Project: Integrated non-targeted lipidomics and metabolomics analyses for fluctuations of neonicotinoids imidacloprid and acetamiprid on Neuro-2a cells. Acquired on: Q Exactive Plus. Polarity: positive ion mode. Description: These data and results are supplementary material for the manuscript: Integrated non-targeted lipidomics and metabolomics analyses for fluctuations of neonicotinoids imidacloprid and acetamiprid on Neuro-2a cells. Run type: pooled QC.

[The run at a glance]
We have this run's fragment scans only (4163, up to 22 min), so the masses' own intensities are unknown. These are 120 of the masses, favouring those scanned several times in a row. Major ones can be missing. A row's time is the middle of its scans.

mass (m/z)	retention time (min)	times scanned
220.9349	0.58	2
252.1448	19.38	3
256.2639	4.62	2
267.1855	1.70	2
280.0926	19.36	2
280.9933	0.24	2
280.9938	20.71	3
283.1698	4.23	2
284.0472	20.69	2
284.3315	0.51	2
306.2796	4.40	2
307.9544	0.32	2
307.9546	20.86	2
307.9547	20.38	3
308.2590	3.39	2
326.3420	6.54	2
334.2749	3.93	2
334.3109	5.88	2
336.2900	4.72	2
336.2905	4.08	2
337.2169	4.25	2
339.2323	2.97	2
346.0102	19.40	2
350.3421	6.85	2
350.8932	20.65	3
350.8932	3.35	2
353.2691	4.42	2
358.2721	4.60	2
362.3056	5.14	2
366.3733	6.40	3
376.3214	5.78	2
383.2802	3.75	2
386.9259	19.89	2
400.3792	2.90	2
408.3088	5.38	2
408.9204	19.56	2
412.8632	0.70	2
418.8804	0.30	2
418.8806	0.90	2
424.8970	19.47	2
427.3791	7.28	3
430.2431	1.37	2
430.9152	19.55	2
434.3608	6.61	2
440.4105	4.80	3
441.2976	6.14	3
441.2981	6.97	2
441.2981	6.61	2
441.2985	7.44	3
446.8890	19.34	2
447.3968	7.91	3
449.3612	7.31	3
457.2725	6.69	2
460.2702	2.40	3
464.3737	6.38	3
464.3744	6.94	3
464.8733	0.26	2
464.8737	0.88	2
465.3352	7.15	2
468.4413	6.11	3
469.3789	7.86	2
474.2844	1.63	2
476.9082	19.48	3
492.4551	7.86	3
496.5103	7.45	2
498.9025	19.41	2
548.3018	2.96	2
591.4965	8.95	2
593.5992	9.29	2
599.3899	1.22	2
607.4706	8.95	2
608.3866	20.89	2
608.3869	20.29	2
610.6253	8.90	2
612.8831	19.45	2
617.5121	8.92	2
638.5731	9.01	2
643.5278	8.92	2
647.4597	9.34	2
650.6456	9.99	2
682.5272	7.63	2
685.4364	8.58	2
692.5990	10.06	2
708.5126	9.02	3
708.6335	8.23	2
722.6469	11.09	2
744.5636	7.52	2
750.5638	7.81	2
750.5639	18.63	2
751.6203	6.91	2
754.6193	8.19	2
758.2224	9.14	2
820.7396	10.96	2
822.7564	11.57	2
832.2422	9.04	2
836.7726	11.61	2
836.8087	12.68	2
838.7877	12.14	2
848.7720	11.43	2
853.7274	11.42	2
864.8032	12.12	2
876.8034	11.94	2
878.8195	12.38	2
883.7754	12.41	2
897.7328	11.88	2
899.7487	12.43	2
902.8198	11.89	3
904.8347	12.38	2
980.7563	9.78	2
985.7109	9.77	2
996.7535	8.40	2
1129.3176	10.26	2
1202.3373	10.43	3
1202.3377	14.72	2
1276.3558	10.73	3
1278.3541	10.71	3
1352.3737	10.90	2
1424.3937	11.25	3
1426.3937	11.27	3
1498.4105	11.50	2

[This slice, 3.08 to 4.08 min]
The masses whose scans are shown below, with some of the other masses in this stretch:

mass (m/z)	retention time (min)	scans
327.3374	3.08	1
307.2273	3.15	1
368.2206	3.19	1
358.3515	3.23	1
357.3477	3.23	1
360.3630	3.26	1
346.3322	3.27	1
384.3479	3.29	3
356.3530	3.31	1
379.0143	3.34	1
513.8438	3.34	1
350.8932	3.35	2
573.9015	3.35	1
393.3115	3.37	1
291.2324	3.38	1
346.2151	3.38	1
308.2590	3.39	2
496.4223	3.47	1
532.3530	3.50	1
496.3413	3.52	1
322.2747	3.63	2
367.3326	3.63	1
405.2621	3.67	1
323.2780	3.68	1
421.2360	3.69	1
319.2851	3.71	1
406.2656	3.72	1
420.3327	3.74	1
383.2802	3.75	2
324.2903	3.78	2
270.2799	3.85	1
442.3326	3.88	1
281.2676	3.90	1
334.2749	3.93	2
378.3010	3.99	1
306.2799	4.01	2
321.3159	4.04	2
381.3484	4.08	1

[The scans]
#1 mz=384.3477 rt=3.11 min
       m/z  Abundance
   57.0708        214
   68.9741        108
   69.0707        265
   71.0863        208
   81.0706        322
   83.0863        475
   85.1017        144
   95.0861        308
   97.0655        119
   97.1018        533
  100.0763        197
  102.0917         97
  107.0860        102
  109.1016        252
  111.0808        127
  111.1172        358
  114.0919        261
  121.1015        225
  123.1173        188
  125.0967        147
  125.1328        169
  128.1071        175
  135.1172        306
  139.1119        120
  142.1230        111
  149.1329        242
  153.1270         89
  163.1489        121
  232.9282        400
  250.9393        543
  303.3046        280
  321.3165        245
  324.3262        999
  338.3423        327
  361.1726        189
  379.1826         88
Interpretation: Ion formula C23H46NO3+; adduct and structure open.
Assigned peaks:
  338.3423 = C22H44NO+
  324.3262 = C21H42NO+
  321.3165 = C22H41O+
  303.3046 = C22H39+
  163.1489 = C12H19+
  149.1329 = C11H17+
  142.1230 = C8H16NO+
  139.1119 = C9H15O+
  135.1172 = C10H15+
  128.1071 = C7H14NO+
  125.1328 = C9H17+
  125.0967 = C8H13O+
  121.1015 = C9H13+
  114.0919 = C6H12NO+
  111.1172 = C8H15+
  111.0808 = C7H11O+
  109.1016 = C8H13+
  107.0860 = C8H11+
  102.0917 = C5H12NO+
  100.0763 = C5H10NO+
  97.1018 = C7H13+
  97.0655 = C6H9O+
  95.0861 = C7H11+
  85.1017 = C6H13+
  83.0863 = C6H11+
  81.0706 = C6H9+
  71.0863 = C5H11+
  69.0707 = C5H9+
  57.0708 = C4H9+

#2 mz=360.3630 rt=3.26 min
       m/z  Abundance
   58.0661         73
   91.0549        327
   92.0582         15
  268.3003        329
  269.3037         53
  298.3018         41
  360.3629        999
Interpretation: [M]+ of C25H46N: Cetalkonium, CCCCCCCCCCCCCCCC[N+](C)(C)Cc1ccccc1, or an isomer much like it. Class: Benzene and substituted derivatives.
Assigned peaks:
  360.3629 = C25H46N+ (precursor)
  268.3003 = C18H38N+
  91.0549 = C7H7+
  58.0661 = C3H8N+

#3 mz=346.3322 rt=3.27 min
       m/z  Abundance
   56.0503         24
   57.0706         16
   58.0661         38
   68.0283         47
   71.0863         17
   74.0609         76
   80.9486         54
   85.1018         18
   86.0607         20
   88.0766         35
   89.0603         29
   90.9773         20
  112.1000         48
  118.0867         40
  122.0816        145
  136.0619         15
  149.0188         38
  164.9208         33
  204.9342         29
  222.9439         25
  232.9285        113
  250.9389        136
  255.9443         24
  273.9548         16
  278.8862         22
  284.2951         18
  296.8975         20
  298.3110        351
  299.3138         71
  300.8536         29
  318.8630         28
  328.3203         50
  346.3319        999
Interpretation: Ion formula C20H44NO3+; adduct and structure open.
Assigned peaks:
  346.3319 = C20H44NO3+ (precursor)
  298.3110 = C19H40NO+
  284.2951 = C18H38NO+
  122.0816 = C4H12NO3+
  118.0867 = C5H12NO2+
  88.0766 = C4H10NO+
  86.0607 = C4H8NO+
  85.1018 = C6H13+
  74.0609 = C3H8NO+
  71.0863 = C5H11+
  58.0661 = C3H8N+
  57.0706 = C4H9+
  56.0503 = C3H6N+
Chance of each structure for C20H40O3 [M+NH4]+:
  Glycol stearate, CCCCCCCCCCCCCCCCCC(=O)OCCO (0.25)
  something else (0.75)

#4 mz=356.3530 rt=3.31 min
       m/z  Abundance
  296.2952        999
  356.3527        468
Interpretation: Ion formula C22H46NO2+; adduct and structure open.
Assigned peaks:
  356.3527 = C22H46NO2+ (precursor)
  296.2952 = C19H38NO+

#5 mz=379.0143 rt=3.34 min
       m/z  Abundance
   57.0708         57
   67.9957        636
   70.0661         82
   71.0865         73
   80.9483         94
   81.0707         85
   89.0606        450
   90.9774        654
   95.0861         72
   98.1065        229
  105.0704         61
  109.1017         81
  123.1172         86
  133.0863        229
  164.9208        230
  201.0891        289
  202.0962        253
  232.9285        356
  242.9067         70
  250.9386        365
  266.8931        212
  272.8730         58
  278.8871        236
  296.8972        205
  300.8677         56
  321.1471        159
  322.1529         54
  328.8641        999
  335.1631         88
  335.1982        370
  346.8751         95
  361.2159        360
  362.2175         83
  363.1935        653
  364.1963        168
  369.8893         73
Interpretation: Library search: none. No formula scored well. By mass alone: 109.1017 C8H13+, 105.0704 C8H9+, 95.0861 C7H11+, 89.0606 C4H9O2+, 81.0707 C6H9+, 71.0865 C5H11+, 70.0661 C4H8N+, 57.0708 C4H9+. Commonly read as 89.0606 (polyethylene glycol unit), though other structures fit.

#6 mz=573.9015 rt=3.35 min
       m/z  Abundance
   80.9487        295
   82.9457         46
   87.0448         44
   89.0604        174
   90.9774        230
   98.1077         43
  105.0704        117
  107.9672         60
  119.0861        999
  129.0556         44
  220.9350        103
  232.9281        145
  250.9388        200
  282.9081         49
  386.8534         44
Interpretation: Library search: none. No formula scored well. By mass alone: 119.0861 C9H11+, 105.0704 C8H9+, 89.0604 C4H9O2+. Commonly read as 89.0604 (polyethylene glycol unit), though other structures fit.

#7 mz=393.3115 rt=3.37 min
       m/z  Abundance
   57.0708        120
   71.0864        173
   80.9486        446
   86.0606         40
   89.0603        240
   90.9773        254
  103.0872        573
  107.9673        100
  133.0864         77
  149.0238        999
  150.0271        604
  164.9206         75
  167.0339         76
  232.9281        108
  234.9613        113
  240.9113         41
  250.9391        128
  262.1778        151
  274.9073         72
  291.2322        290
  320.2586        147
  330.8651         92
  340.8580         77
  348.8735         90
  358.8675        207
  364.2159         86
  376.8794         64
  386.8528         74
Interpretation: Ion formula probably C23H41N2O3+.
Assigned peaks:
  320.2586 = C20H34NO2+
  291.2322 = C19H31O2+
  149.0238 = C8H5O3+
  103.0872 = C4H11N2O+
  86.0606 = C4H8NO+
  71.0864 = C5H11+
  57.0708 = C4H9+

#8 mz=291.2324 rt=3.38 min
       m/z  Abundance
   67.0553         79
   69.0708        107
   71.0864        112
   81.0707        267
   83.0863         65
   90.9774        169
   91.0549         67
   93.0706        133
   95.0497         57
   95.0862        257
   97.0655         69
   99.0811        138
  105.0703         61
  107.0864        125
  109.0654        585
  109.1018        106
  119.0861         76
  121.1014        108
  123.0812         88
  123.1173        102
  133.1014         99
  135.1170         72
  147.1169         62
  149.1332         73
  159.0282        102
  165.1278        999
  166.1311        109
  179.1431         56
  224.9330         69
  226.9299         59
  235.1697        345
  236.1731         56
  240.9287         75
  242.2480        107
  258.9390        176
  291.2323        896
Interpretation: Ion formula C19H31O2+; adduct and structure open.
Assigned peaks:
  291.2323 = C19H31O2+ (precursor)
  235.1697 = C15H23O2+
  179.1431 = C12H19O+
  165.1278 = C11H17O+
  149.1332 = C11H17+
  147.1169 = C11H15+
  135.1170 = C10H15+
  133.1014 = C10H13+
  123.0812 = C8H11O+
  121.1014 = C9H13+
  119.0861 = C9H11+
  109.1018 = C8H13+
  109.0654 = C7H9O+
  107.0864 = C8H11+
  105.0703 = C8H9+
  99.0811 = C6H11O+
  97.0655 = C6H9O+
  95.0862 = C7H11+
  95.0497 = C6H7O+
  93.0706 = C7H9+
  91.0549 = C7H7+
  83.0863 = C6H11+
  81.0707 = C6H9+
  71.0864 = C5H11+
  69.0708 = C5H9+
  67.0553 = C5H7+

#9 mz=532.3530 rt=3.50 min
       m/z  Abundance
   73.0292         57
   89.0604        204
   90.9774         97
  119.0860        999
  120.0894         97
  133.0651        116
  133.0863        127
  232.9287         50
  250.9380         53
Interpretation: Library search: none. No formula scored well. By mass alone: 119.0860 C9H11+, 89.0604 C4H9O2+, 73.0292 C3H5O2+. Commonly read as 89.0604 (polyethylene glycol unit), though other structures fit.

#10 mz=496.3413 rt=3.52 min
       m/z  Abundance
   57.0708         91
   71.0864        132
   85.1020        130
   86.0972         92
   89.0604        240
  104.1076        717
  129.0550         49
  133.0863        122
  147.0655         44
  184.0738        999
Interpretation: LPC 16:0, C24H50NO7P, [M+H]+; lysophosphatidylcholine by its class-specific fragments.
Assigned peaks:
  184.0738 = C5H15NO4P+
  147.0655 = C6H11O4+
  129.0550 = C6H9O3+
  104.1076 = C5H14NO+
  86.0972 = C5H12N+
  85.1020 = C6H13+
  71.0864 = C5H11+
  57.0708 = C4H9+

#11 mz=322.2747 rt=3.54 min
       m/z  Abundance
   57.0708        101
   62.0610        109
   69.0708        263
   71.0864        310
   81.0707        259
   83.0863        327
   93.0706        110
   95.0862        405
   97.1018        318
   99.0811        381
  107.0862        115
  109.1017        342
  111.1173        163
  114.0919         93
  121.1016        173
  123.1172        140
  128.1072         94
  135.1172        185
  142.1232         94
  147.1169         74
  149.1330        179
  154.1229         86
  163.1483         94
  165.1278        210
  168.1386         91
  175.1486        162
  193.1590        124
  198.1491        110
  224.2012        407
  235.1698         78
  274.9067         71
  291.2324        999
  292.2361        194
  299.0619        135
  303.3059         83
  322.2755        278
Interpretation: Likely formula C20H35NO2 ([M+H]+, ion C20H36NO2+). Class: Fatty Acyls.
Assigned peaks:
  322.2755 = C20H36NO2+ (precursor)
  291.2324 = C19H31O2+
  235.1698 = C15H23O2+
  224.2012 = C14H26NO+
  198.1491 = C11H20NO2+
  193.1590 = C13H21O+
  175.1486 = C13H19+
  168.1386 = C10H18NO+
  165.1278 = C11H17O+
  163.1483 = C12H19+
  154.1229 = C9H16NO+
  149.1330 = C11H17+
  147.1169 = C11H15+
  142.1232 = C8H16NO+
  135.1172 = C10H15+
  128.1072 = C7H14NO+
  121.1016 = C9H13+
  114.0919 = C6H12NO+
  111.1173 = C8H15+
  109.1017 = C8H13+
  107.0862 = C8H11+
  99.0811 = C6H11O+
  97.1018 = C7H13+
  95.0862 = C7H11+
  93.0706 = C7H9+
  83.0863 = C6H11+
  81.0707 = C6H9+
  71.0864 = C5H11+
  69.0708 = C5H9+
  62.0610 = C2H8NO+
  57.0708 = C4H9+
Chance of each structure for C20H35NO2 [M+H]+:
  CCCCCc1cc(C)c(CCCCCCCCC(=O)NC)o1 (in silico) (0.10)
  something else (0.90)

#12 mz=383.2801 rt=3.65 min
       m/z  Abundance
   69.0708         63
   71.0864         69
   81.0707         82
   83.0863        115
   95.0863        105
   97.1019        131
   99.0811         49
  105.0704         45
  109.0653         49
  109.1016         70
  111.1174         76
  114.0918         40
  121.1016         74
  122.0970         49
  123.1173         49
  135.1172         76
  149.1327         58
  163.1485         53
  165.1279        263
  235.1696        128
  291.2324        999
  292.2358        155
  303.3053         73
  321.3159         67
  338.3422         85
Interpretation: Likely formula C22H38O5 ([M+H]+, ion C22H39O5+). Class: Fatty Acyls.
Assigned peaks:
  291.2324 = C19H31O2+
  235.1696 = C15H23O2+
  165.1279 = C11H17O+
  163.1485 = C12H19+
  149.1327 = C11H17+
  135.1172 = C10H15+
  121.1016 = C9H13+
  111.1174 = C8H15+
  109.1016 = C8H13+
  109.0653 = C7H9O+
  105.0704 = C8H9+
  99.0811 = C6H11O+
  97.1019 = C7H13+
  95.0863 = C7H11+
  83.0863 = C6H11+
  81.0707 = C6H9+
  71.0864 = C5H11+
  69.0708 = C5H9+
Chance of each structure for C22H38O5 [M+H]+:
  CCCCCc1cc(C)c(CCCCCCCCC(=O)OCC(O)CO)o1 (in silico) (0.08)
  CCCCc1oc(CCCCCCCCC(=O)OCC(O)CO)c(C)c1C (in silico) (0.04)
  something else (0.88)

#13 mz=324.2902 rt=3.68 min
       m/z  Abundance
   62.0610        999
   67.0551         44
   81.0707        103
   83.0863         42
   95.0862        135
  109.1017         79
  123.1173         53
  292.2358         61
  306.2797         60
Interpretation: [M+H]+ of NAE 18:2, C20H37NO2.
Assigned peaks:
  306.2797 = C20H36NO+
  109.1017 = C8H13+
  95.0862 = C7H11+
  83.0863 = C6H11+
  81.0707 = C6H9+
  67.0551 = C5H7+
  62.0610 = C2H8NO+

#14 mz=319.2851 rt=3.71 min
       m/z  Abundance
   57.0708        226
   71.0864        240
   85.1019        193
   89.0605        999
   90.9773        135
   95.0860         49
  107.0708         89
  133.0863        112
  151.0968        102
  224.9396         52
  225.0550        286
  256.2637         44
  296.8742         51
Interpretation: Formula C18H38O4, ion [M+H]+. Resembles Triethylene Glycol Monododecyl Ether (CCCCCCCCCCCCOCCOCCOCCO) but not peak for peak; possibly an isomer. Branching and double-bond position are not determined by this spectrum.
Assigned peaks:
  151.0968 = C6H15O4+
  107.0708 = C4H11O3+
  85.1019 = C6H13+
  71.0864 = C5H11+
  57.0708 = C4H9+

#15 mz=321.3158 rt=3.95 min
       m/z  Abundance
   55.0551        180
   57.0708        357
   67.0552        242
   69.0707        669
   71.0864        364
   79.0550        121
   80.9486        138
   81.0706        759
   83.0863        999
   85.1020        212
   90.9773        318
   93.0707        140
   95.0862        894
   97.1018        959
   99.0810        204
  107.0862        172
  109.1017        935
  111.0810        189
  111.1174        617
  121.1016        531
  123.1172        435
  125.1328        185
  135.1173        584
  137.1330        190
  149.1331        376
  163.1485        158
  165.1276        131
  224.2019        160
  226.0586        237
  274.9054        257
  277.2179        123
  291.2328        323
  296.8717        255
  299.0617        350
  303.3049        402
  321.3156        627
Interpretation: Ion formula C22H41O+; adduct and structure open.
Assigned peaks:
  321.3156 = C22H41O+ (precursor)
  303.3049 = C22H39+
  165.1276 = C11H17O+
  163.1485 = C12H19+
  149.1331 = C11H17+
  137.1330 = C10H17+
  135.1173 = C10H15+
  125.1328 = C9H17+
  121.1016 = C9H13+
  111.1174 = C8H15+
  111.0810 = C7H11O+
  109.1017 = C8H13+
  107.0862 = C8H11+
  99.0810 = C6H11O+
  97.1018 = C7H13+
  95.0862 = C7H11+
  93.0707 = C7H9+
  85.1020 = C6H13+
  83.0863 = C6H11+
  81.0706 = C6H9+
  79.0550 = C6H7+
  71.0864 = C5H11+
  69.0707 = C5H9+
  67.0552 = C5H7+
  57.0708 = C4H9+
  55.0551 = C4H7+

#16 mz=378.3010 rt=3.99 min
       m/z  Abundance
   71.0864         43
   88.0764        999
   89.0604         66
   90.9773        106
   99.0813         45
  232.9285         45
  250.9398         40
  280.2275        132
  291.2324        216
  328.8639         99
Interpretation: Ion formula C23H40NO3+; adduct and structure open.
Assigned peaks:
  291.2324 = C19H31O2+
  280.2275 = C17H30NO2+
  99.0813 = C6H11O+
  88.0764 = C4H10NO+
  71.0864 = C5H11+

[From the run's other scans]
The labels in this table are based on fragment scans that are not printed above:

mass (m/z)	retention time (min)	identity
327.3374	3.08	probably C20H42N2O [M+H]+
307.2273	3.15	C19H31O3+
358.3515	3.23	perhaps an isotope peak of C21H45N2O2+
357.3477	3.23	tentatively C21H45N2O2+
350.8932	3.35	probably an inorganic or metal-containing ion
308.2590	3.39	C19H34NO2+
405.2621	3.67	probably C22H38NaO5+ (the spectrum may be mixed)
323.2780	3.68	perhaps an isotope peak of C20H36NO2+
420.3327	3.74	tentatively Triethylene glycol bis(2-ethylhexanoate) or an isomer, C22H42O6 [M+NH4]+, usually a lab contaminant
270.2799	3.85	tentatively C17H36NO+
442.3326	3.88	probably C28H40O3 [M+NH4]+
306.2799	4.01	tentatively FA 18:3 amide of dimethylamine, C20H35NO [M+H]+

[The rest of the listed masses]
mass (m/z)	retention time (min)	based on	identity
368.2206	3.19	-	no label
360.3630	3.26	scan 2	Cetalkonium or an isomer, C25H46N [M]+, usually a lab contaminant
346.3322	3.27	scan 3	C20H44NO3+
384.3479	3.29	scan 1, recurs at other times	C23H46NO3+ (perhaps background, or a peak's tail)
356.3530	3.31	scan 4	C22H46NO2+
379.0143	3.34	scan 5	no label
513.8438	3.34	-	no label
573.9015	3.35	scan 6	no label
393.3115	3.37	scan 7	tentatively C23H41N2O3+
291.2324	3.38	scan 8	C19H31O2+
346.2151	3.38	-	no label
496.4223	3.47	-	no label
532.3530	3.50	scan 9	no label
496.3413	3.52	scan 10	LPC 16:0, C24H50NO7P [M+H]+
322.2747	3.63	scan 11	probably C20H35NO2 [M+H]+
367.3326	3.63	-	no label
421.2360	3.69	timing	probably [M+K]+ of the molecule that gives 383.2802 (C22H38O5)
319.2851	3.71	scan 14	tentatively Triethylene Glycol Monododecyl Ether or an isomer, C18H38O4 [M+H]+, usually a lab contaminant
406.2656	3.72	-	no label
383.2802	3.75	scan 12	probably C22H38O5 [M+H]+
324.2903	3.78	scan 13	NAE 18:2, C20H37NO2 [M+H]+
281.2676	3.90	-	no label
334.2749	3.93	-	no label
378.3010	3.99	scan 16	C23H40NO3+
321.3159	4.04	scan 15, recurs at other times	C22H41O+ (perhaps background, or a peak's tail)
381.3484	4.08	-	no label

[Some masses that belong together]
- At 3.75 min, 2 masses probably come from one molecule, C22H38O5: 383.2802 [M+H]+ and 421.2360 [M+K]+.